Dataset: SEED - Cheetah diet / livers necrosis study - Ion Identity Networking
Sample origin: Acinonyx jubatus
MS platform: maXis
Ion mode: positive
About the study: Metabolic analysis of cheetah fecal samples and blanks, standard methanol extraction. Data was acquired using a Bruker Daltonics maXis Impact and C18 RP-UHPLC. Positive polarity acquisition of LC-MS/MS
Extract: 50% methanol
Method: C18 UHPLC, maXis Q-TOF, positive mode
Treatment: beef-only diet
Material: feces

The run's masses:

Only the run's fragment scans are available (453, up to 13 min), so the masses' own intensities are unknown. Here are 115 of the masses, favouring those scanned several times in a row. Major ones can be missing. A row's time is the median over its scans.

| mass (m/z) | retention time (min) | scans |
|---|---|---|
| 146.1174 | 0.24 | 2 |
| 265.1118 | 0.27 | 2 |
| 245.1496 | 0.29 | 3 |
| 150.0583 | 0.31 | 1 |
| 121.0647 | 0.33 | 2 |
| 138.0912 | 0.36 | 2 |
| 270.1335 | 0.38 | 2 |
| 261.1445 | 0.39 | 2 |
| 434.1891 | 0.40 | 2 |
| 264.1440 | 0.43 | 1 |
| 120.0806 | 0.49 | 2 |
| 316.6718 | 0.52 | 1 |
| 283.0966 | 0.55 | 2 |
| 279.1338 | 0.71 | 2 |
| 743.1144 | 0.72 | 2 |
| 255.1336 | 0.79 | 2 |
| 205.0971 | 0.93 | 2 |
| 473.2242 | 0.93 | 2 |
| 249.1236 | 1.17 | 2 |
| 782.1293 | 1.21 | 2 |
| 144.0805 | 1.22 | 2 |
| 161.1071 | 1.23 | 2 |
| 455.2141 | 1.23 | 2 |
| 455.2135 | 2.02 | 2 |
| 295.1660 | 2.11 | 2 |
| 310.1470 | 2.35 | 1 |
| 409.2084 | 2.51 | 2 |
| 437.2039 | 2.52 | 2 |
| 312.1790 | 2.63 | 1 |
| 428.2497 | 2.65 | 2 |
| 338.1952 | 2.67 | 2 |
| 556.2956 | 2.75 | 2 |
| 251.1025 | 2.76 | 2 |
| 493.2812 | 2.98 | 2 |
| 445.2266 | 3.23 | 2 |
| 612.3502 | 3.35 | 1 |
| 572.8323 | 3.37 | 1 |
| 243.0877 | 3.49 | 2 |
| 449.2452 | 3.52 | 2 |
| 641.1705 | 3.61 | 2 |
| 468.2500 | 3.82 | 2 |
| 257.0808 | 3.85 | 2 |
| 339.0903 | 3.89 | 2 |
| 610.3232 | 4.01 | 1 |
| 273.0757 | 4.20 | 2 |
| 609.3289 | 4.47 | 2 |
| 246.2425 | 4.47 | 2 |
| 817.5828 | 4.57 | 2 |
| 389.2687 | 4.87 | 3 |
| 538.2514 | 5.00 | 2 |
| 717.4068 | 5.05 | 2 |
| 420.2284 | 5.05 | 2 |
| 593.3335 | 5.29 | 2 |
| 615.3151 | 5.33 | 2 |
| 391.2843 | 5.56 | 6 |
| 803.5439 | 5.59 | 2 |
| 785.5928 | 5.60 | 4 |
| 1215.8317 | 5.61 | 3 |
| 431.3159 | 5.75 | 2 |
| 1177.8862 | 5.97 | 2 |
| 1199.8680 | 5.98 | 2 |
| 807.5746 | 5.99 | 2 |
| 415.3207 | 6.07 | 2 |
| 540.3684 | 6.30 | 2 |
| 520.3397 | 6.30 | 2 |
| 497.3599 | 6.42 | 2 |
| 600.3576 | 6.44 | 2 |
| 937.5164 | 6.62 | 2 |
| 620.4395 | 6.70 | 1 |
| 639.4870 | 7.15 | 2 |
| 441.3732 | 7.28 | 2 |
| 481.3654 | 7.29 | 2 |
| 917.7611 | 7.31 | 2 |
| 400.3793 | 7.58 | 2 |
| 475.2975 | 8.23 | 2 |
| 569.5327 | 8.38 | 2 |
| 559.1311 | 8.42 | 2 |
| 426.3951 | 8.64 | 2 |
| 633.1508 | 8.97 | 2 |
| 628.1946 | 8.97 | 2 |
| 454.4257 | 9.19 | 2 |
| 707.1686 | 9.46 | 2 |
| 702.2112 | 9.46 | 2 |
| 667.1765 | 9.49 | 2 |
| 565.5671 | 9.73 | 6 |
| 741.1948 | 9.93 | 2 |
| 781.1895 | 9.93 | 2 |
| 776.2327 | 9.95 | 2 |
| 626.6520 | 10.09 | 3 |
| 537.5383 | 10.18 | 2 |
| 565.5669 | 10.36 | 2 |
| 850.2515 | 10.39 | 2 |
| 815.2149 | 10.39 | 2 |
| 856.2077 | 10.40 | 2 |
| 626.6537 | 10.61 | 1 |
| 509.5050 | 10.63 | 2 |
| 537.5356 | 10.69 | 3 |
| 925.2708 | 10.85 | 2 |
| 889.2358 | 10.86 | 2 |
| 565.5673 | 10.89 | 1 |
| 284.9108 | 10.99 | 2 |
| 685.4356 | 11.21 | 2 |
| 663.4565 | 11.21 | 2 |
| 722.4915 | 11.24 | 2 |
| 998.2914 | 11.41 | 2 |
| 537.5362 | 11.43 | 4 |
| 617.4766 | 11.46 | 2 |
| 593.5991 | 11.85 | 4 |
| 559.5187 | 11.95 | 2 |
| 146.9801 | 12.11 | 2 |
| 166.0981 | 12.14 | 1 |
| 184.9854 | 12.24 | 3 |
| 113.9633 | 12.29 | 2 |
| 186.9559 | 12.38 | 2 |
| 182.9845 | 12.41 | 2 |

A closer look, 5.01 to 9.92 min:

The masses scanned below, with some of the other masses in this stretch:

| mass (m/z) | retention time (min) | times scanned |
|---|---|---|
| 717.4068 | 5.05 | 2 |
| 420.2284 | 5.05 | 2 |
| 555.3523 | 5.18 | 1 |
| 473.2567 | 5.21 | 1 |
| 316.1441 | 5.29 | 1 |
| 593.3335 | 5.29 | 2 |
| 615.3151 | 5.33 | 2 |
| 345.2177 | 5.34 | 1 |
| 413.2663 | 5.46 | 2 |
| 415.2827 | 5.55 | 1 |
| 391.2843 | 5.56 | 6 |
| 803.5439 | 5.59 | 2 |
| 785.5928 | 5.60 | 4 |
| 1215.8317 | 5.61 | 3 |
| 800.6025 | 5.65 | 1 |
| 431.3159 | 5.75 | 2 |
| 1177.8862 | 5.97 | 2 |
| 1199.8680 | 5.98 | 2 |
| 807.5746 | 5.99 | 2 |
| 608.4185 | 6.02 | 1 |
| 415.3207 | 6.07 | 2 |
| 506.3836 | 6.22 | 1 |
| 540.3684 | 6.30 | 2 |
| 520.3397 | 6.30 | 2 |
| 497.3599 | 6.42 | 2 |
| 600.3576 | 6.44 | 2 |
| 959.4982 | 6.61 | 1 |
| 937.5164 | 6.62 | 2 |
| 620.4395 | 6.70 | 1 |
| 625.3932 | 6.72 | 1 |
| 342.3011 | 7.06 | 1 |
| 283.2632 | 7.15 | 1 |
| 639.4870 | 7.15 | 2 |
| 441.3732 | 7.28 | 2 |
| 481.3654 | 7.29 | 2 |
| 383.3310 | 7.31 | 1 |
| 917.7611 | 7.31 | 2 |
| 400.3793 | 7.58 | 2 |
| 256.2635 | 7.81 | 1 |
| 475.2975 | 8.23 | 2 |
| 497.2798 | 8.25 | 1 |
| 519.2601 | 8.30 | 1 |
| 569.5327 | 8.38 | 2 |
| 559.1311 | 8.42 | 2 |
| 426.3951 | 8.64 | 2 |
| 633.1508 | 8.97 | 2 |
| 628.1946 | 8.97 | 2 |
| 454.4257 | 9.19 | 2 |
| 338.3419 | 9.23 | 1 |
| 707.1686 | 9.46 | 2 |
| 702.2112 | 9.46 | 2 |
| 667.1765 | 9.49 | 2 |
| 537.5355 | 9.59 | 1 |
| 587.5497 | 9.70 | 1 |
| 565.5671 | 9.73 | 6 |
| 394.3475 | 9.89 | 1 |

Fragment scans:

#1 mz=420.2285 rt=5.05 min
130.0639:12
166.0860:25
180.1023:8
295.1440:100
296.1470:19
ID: Best ion formula, uncertain: C25H30N3O3+.
Peak formulas, by exact mass:
  m/z 166.0860 C9H12NO2+
  m/z 180.1023 C10H14NO2+
  m/z 295.1440 C18H19N2O2+

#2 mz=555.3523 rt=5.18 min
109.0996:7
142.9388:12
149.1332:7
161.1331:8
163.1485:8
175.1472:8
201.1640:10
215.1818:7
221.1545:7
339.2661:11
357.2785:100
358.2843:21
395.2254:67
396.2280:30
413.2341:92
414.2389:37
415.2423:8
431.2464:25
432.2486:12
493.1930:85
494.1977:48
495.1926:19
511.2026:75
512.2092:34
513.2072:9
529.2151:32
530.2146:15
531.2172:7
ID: Tentatively CC(CCC(=O)O)C1CCC2C3CCC4CC(OC5OC(CO)C(O)C(O)C5O)CCC4(C)C3CC(O)C12C or a related isomer (C30H50O9, [M+H]+). Some main peaks are unassigned, so the spectrum may be mixed.

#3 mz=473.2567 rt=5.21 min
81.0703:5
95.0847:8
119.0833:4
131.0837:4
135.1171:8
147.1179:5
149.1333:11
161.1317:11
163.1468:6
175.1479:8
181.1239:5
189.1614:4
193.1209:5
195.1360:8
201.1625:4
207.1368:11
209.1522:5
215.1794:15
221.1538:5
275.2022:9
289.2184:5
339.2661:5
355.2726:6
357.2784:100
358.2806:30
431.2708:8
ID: Best ion formula, uncertain: C24H41O7S+. Another ion of the same compound would help confirm this. Some main peaks are unassigned, so the spectrum may be mixed.

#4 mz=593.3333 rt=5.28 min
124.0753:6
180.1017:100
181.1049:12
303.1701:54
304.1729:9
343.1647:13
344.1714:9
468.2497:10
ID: [M+H]+ of C33H44N4O6; best candidate, uncertain: Urobilinogen, CCC1=C(C)C(Cc2[nH]c(Cc3[nH]c(CC4NC(=O)C(C)=C4CC)c(C)c3CCC(=O)O)c(CCC(=O)O)c2C)NC1=O.
Ranked candidates for C33H44N4O6 [M+H]+:
  Urobilinogen, CCC1=C(C)C(Cc2[nH]c(Cc3[nH]c(CC4NC(=O)C(C)=C4CC)c(C)c3CCC(=O)O)c(CCC(=O)O)c2C)NC1=O 65%
  CCC1=C(C)C(Cc2[nH]c(Cc3[nH]c(CC4NC(=O)C(CC)=C4C)c(C)c3CCC(=O)O)c(CCC(=O)O)c2C)NC1=O 6%
  something else 29%
Peak formulas, by exact mass:
  m/z 124.0753 C7H10NO+
  m/z 180.1017 C10H14NO2+
  m/z 303.1701 C17H23N2O3+
  m/z 343.1647 C19H23N2O4+
  m/z 468.2497 C26H34N3O5+

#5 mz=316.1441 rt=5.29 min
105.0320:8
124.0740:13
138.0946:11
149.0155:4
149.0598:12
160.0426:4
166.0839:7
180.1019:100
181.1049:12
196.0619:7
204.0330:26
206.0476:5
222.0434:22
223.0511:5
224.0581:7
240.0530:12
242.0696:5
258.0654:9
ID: Probably not a sample metabolite as such: calcium adduct ion, CaC13H26NO5+.

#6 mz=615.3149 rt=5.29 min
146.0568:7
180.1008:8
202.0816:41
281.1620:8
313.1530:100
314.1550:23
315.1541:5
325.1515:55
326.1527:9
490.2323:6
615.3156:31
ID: Elutes with scan 4, and together they fit one molecule, C33H44N4O6, as [M+H]+ there and [M+Na]+ here. Likely Urobilinogen, CCC1=C(C)C(Cc2[nH]c(Cc3[nH]c(CC4NC(=O)C(C)=C4CC)c(C)c3CCC(=O)O)c(CCC(=O)O)c2C)NC1=O (C33H44N4O6, [M+Na]+).
Ranked candidates for C33H44N4O6 [M+Na]+:
  Urobilinogen, CCC1=C(C)C(Cc2[nH]c(Cc3[nH]c(CC4NC(=O)C(C)=C4CC)c(C)c3CCC(=O)O)c(CCC(=O)O)c2C)NC1=O 72%
  CCC1=C(C)C(Cc2[nH]c(Cc3[nH]c(CC4NC(=O)C(CC)=C4C)c(C)c3CCC(=O)O)c(CCC(=O)O)c2C)NC1=O 8%
  something else 20%
Peak formulas, by exact mass:
  m/z 202.0816 C7H12N3O4+
  m/z 281.1620 C16H22N2NaO+
  m/z 313.1530 C16H22N2NaO3+
  m/z 315.1541 C14H23N2O6+
  m/z 615.3156 precursor

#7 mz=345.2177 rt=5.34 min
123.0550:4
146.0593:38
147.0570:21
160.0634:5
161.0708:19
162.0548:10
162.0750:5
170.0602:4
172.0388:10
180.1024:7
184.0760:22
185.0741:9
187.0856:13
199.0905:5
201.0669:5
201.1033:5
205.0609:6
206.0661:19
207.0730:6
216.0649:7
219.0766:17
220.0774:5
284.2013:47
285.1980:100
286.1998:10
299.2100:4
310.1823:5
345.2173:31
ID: Likely formula C20H28N2O3 ([M+H]+, ion C20H29N2O3+).
Peak formulas, by exact mass:
  m/z 123.0550 C6H7N2O+
  m/z 146.0593 C9H8NO+
  m/z 161.0708 C9H9N2O+
  m/z 162.0548 C9H8NO2+
  m/z 170.0602 C11H8NO+
  m/z 172.0388 C10H6NO2+
  m/z 180.1024 C10H14NO2+
  m/z 184.0760 C12H10NO+
  m/z 187.0856 C11H11N2O+
  m/z 205.0609 C10H9N2O3+
  m/z 216.0649 C12H10NO3+
  m/z 219.0766 C11H11N2O3+
  m/z 284.2013 C19H26NO+
  m/z 345.2173 precursor

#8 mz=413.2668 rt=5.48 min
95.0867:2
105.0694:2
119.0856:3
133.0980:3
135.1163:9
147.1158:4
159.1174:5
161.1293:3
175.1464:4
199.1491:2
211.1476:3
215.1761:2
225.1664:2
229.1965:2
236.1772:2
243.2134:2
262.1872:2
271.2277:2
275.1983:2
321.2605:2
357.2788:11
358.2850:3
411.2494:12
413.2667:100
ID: Composition C24H38NaO4+; not identified further. Likely class: Steroids and steroid derivatives.
Peak formulas, by exact mass:
  m/z 105.0694 C8H9+
  m/z 119.0856 C9H11+
  m/z 135.1163 C10H15+
  m/z 147.1158 C11H15+
  m/z 159.1174 C12H15+
  m/z 211.1476 C16H19+
  m/z 236.1772 C15H24O2+•
  m/z 275.1983 C16H28NaO2+
  m/z 413.2667 precursor

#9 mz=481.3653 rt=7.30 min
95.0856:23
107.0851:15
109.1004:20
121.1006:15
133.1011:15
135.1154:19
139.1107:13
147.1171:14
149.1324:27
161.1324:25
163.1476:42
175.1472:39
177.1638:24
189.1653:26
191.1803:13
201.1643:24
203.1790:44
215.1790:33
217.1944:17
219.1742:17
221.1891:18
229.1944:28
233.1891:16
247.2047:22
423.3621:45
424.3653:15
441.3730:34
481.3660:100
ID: Likely formula C30H50O3 ([M+Na]+, ion C30H50NaO3+).
Peak formulas, by exact mass:
  m/z 95.0856 C7H11+
  m/z 107.0851 C8H11+
  m/z 109.1004 C8H13+
  m/z 121.1006 C9H13+
  m/z 133.1011 C10H13+
  m/z 139.1107 C9H15O+
  m/z 147.1171 C11H15+
  m/z 149.1324 C11H17+
  m/z 161.1324 C12H17+
  m/z 163.1476 C12H19+
  m/z 175.1472 C13H19+
  m/z 177.1638 C13H21+
  m/z 201.1643 C15H21+
  m/z 203.1790 C15H23+
  m/z 215.1790 C16H23+
  m/z 217.1944 C16H25+
  m/z 219.1742 C15H23O+
  m/z 221.1891 C15H25O+
  m/z 229.1944 C17H25+
  m/z 233.1891 C16H25O+
  m/z 247.2047 C17H27O+
  m/z 423.3621 C30H47O+
  m/z 441.3730 C30H49O2+
  m/z 481.3660 precursor

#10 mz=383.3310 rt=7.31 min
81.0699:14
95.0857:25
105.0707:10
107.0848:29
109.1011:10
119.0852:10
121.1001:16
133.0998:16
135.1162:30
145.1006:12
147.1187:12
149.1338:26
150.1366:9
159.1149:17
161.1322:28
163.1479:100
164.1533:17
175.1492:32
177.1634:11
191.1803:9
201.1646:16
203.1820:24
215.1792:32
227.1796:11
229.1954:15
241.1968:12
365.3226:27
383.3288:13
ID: Likely formula C27H42O ([M+H]+, ion C27H43O+).
Peak formulas, by exact mass:
  m/z 81.0699 C6H9+
  m/z 95.0857 C7H11+
  m/z 105.0707 C8H9+
  m/z 107.0848 C8H11+
  m/z 109.1011 C8H13+
  m/z 119.0852 C9H11+
  m/z 121.1001 C9H13+
  m/z 135.1162 C10H15+
  m/z 145.1006 C11H13+
  m/z 161.1322 C12H17+
  m/z 163.1479 C12H19+
  m/z 177.1634 C13H21+
  m/z 215.1792 C16H23+
  m/z 227.1796 C17H23+
  m/z 229.1954 C17H25+
  m/z 383.3288 precursor

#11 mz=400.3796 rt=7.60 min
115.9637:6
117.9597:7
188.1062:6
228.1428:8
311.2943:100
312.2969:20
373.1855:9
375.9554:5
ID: Best ion formula, uncertain: C24H50NO3+.
Ranked candidates for C24H50NO3 [M]+:
  2-hydroxyethyl-dimethyl-(2-octadecanoyloxyethyl)azanium, CCCCCCCCCCCCCCCCCC(=O)OCC[N+](C)(C)CCO 42%
  something else 58%
Peak formulas, by exact mass:
  m/z 311.2943 C20H39O2+

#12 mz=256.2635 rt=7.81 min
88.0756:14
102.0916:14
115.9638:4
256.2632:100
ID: Likely formula C16H33NO ([M+H]+, ion C16H34NO+).
Ranked candidates for C16H33NO [M+H]+:
  Palmitamide, CCCCCCCCCCCCCCCC(N)=O 32%
  N-tetradecylacetamide, CCCCCCCCCCCCCCNC(C)=O 9%
  4-Dodecylmorpholine, CCCCCCCCCCCCN1CCOCC1 4%
  something else 55%
Peak formulas, by exact mass:
  m/z 88.0756 C4H10NO+
  m/z 102.0916 C5H12NO+
  m/z 256.2632 precursor

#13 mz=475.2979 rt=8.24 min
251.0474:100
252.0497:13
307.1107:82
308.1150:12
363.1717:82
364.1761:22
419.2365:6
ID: [M+H]+ of C28H43O4P; best candidate, uncertain: bis(2,4-ditert-butylphenyl) hydrogen phosphate, CC(C)(C)c1ccc(OP(=O)(O)Oc2ccc(C(C)(C)C)cc2C(C)(C)C)c(C(C)(C)C)c1. A better scan would help confirm this.
Ranked candidates for C28H43O4P [M+H]+:
  bis(2,4-ditert-butylphenyl) hydrogen phosphate, CC(C)(C)c1ccc(OP(=O)(O)Oc2ccc(C(C)(C)C)cc2C(C)(C)C)c(C(C)(C)C)c1 54%
  something else 46%
Peak formulas, by exact mass:
  m/z 251.0474 C12H12O4P+
  m/z 363.1717 C20H28O4P+

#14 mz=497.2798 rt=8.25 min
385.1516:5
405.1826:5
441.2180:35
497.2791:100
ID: Elutes with scan 13, and the two masses fit one molecule, C28H43O4P, as [M+H]+ there and [M+Na]+ here. So this ion is probably C28H43NaO4P+.

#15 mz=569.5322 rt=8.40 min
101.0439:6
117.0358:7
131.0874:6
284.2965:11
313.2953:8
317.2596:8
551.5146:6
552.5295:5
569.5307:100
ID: Likely inorganic or metal-containing ion. A better scan would help confirm this.

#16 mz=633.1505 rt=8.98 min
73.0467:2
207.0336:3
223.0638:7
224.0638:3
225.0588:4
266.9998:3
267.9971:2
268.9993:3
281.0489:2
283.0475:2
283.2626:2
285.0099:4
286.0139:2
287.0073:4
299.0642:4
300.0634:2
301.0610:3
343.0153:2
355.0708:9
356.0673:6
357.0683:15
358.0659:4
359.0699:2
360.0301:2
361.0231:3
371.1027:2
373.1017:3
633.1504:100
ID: No confident formula. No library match.

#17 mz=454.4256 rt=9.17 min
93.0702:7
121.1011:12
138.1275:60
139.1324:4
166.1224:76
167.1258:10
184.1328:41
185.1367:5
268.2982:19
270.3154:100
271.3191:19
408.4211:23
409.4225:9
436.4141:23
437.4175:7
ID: Tentatively 10-(octadecylamino)-10-oxodecanoic acid, CCCCCCCCCCCCCCCCCCNC(=O)CCCCCCCCC(=O)O or a related isomer (C28H55NO3, [M+H]+).
Peak formulas, by exact mass:
  m/z 93.0702 C7H9+
  m/z 121.1011 C9H13+
  m/z 138.1275 C9H16N+
  m/z 166.1224 C10H16NO+
  m/z 184.1328 C10H18NO2+
  m/z 270.3154 C18H40N+
  m/z 408.4211 C27H54NO+
  m/z 436.4141 C28H54NO2+

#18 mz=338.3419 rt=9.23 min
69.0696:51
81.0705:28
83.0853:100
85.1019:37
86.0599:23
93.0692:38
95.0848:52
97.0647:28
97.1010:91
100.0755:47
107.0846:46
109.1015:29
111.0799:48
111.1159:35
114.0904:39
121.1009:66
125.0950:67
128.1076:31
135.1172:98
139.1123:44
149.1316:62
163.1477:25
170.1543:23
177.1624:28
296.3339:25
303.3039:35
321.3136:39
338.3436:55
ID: Neutral losses: H2O + NH3 to 303.3039. Ranked ion formulas (unconfirmed): C22H44NO+, score 0.84. If right, neutral C22H43NO, [M+H]+. If C22H44NO+: peaks explained: 321.3136 C22H41O+, 303.3039 C22H39+, 170.1543 C10H20NO+, 163.1477 C12H19+, 149.1316 C11H17+, 139.1123 C9H15O+, 135.1172 C10H15+, 128.1076 C7H14NO+, 125.0950 C8H13O+, 121.1009 C9H13+, 114.0904 C6H12NO+, 111.1159 C8H15+, 111.0799 C7H11O+, 109.1015 C8H13+, 107.0846 C8H11+, 100.0755 C5H10NO+, 97.1010 C7H13+, 97.0647 C6H9O+, 95.0848 C7H11+, 93.0692 C7H9+, 86.0599 C4H8NO+, 85.1019 C6H13+, 83.0853 C6H11+, 81.0705 C6H9+, 69.0696 C5H9+. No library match.

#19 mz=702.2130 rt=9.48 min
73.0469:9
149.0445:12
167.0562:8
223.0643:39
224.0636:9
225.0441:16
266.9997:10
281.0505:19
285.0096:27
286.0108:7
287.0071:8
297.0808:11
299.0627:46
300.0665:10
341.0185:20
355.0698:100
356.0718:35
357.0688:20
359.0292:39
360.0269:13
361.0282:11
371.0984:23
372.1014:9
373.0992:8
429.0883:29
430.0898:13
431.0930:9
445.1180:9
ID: Low-mass fragments fit 167.0562 C6H7N4O2+, 149.0445 C5H9O5+. No confident formula. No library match.

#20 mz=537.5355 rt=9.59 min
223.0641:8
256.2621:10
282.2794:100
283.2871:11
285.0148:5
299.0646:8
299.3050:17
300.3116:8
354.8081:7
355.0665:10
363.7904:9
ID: Tentatively N-[2-(hexadecanoylamino)ethyl]hexadecanamide, CCCCCCCCCCCCCCCC(=O)NCCNC(=O)CCCCCCCCCCCCCCC or a related isomer (C34H68N2O2, [M+H]+). Likely class: Fatty Acyls.
Peak formulas, by exact mass:
  m/z 282.2794 C18H36NO+
  m/z 299.3050 C18H39N2O+

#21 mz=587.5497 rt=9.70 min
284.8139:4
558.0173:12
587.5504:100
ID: Composition C36H72N2NaO2+; not identified further. Another ion of the same compound would help confirm this.

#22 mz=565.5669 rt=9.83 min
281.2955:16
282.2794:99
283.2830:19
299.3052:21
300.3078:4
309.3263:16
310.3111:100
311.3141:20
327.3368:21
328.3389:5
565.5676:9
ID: [M+H]+ of C36H72N2O2; probably N-[2-(hexadecanoylamino)ethyl]octadecanamide, CCCCCCCCCCCCCCCCCC(=O)NCCNC(=O)CCCCCCCCCCCCCCC or a near isomer.
Peak formulas, by exact mass:
  m/z 281.2955 C18H37N2+
  m/z 282.2794 C18H36NO+
  m/z 299.3052 C18H39N2O+
  m/z 309.3263 C20H41N2+
  m/z 310.3111 C20H40NO+
  m/z 327.3368 C20H43N2O+
  m/z 565.5676 precursor

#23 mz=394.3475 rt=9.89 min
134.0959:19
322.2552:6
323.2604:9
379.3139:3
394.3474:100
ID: [M+H]+ of C28H43N; best candidate, uncertain: DODPA, CC(C)(C)CC(C)(C)c1ccc(Nc2ccc(C(C)(C)CC(C)(C)C)cc2)cc1.
Ranked candidates for C28H43N [M+H]+:
  DODPA, CC(C)(C)CC(C)(C)c1ccc(Nc2ccc(C(C)(C)CC(C)(C)C)cc2)cc1 53%
  CCCCCC(C)(C)c1ccc(Nc2ccc(C(C)(C)CCCCC)cc2)cc1 11%
  CCCC(C)C(C)(C)c1ccc(Nc2ccc(C(C)(C)C(C)CCC)cc2)cc1 3%
  something else 33%
Peak formulas, by exact mass:
  m/z 134.0959 C9H12N+
  m/z 323.2604 C23H33N+•
  m/z 394.3474 precursor

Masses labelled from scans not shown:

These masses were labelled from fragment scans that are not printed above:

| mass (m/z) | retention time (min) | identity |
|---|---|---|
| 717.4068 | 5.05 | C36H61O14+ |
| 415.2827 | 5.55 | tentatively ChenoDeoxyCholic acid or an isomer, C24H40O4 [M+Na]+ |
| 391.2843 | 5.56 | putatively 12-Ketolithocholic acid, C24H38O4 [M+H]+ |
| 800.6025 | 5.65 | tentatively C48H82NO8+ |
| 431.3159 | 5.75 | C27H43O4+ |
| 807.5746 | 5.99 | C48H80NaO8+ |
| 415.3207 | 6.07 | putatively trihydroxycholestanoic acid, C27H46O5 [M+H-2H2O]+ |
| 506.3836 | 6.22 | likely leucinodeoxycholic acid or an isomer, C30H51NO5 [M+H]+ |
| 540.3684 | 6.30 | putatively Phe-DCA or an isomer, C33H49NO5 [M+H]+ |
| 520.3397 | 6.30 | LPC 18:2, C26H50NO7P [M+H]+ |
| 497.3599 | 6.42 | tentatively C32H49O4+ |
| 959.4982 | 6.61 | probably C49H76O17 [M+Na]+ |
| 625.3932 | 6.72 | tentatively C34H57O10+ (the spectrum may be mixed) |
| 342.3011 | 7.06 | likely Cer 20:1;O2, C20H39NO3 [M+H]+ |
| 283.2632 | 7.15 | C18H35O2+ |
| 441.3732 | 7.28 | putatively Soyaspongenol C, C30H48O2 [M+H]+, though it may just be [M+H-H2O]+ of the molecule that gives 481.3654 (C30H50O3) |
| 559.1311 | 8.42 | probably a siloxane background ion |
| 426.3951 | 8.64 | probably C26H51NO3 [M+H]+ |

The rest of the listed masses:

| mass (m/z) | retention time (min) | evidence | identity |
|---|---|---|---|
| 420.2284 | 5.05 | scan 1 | tentatively C25H30N3O3+ |
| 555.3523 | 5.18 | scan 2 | tentatively CC(CCC(=O)O)C1CCC2C3CCC4CC(OC5OC(CO)C(O)C(O)C5O)CCC4(C)C3CC(O)C12C or an isomer, C30H50O9 [M+H]+ (the spectrum may be mixed) |
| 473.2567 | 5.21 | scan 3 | tentatively C24H41O7S+ (the spectrum may be mixed) |
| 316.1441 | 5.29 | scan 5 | probably a calcium adduct ion |
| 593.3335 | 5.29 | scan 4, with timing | probably [M+H]+ of the molecule that gives 615.3151 (likely Urobilinogen) |
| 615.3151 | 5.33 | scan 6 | likely Urobilinogen, C33H44N4O6 [M+Na]+ |
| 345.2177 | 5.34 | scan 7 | probably C20H28N2O3 [M+H]+ |
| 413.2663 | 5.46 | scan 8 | C24H38NaO4+ |
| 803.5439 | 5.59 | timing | probably [2M+Na]+ of the molecule that gives 391.2843 (putatively 12-Ketolithocholic acid) |
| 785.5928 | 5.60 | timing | probably [2M+H]+ of the molecule that gives 415.2827 (tentatively ChenoDeoxyCholic acid or an isomer) |
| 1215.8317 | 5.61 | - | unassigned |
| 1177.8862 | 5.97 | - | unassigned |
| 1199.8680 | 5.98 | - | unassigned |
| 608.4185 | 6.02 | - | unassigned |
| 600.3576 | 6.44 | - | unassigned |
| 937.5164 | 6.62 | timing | probably [M+H]+ of the molecule that gives 959.4982 (C49H76O17) |
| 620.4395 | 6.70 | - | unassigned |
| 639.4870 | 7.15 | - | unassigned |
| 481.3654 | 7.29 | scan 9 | probably C30H50O3 [M+Na]+ |
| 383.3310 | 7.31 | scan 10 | probably C27H42O [M+H]+ |
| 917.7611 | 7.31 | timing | probably [2M+H]+ of the molecule that gives 481.3654 (C30H50O3) |
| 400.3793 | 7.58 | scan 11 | tentatively C24H50NO3+ |
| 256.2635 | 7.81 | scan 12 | probably C16H33NO [M+H]+ |
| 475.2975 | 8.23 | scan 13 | tentatively bis(2,4-ditert-butylphenyl) hydrogen phosphate, C28H43O4P [M+H]+, usually a lab contaminant |
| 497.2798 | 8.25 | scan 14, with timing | probably [M+Na]+ of the molecule that gives 475.2975 (C28H43O4P), usually a lab contaminant |
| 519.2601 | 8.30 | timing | probably [M+2Na-H]+ of the molecule that gives 475.2975 (C28H43O4P), usually a lab contaminant |
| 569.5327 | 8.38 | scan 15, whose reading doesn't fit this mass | unassigned |
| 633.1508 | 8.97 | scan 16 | unassigned |
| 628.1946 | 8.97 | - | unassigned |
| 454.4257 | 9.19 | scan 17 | tentatively 10-(octadecylamino)-10-oxodecanoic acid or an isomer, C28H55NO3 [M+H]+, usually a lab contaminant |
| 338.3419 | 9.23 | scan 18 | unassigned |
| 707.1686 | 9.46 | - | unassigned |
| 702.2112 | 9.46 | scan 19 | unassigned |
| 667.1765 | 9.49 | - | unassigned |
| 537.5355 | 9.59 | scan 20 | tentatively N-[2-(hexadecanoylamino)ethyl]hexadecanamide or an isomer, C34H68N2O2 [M+H]+, usually a lab contaminant |
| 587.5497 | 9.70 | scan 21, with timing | probably [M+Na]+ of the molecule that gives 565.5671 (likely N-[2-(hexadecanoylamino)ethyl]octadecanamide or an isomer), usually a lab contaminant |
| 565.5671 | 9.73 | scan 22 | likely N-[2-(hexadecanoylamino)ethyl]octadecanamide or an isomer, C36H72N2O2 [M+H]+, usually a lab contaminant |
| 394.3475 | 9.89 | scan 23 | tentatively DODPA, C28H43N [M+H]+, usually a lab contaminant |

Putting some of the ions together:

- At 5.33 min, 2 masses probably come from one molecule, likely Urobilinogen (C33H44N4O6): 615.3151 [M+Na]+ and 593.3335 [M+H]+.
- At 5.55 min, 2 masses probably come from one molecule, tentatively ChenoDeoxyCholic acid or an isomer (C24H40O4): 415.2827 [M+Na]+ and 785.5928 [2M+H]+.
- At 5.56 min, 2 masses probably come from one molecule, putatively 12-Ketolithocholic acid (C24H38O4): 391.2843 [M+H]+ and 803.5439 [2M+Na]+.
- At 6.61 min, 2 masses probably come from one molecule, C49H76O17: 959.4982 [M+Na]+ and 937.5164 [M+H]+.
- At 7.29 min, 2 masses probably come from one molecule, C30H50O3: 481.3654 [M+Na]+ and 917.7611 [2M+H]+.
- At 8.23 min, 3 masses probably come from one molecule, tentatively bis(2,4-ditert-butylphenyl) hydrogen phosphate (C28H43O4P), usually a lab contaminant: 475.2975 [M+H]+, 497.2798 [M+Na]+ and 519.2601 [M+2Na-H]+.
- At 9.73 min, 2 masses probably come from one molecule, likely N-[2-(hexadecanoylamino)ethyl]octadecanamide or an isomer (C36H72N2O2), usually a lab contaminant: 565.5671 [M+H]+ and 587.5497 [M+Na]+.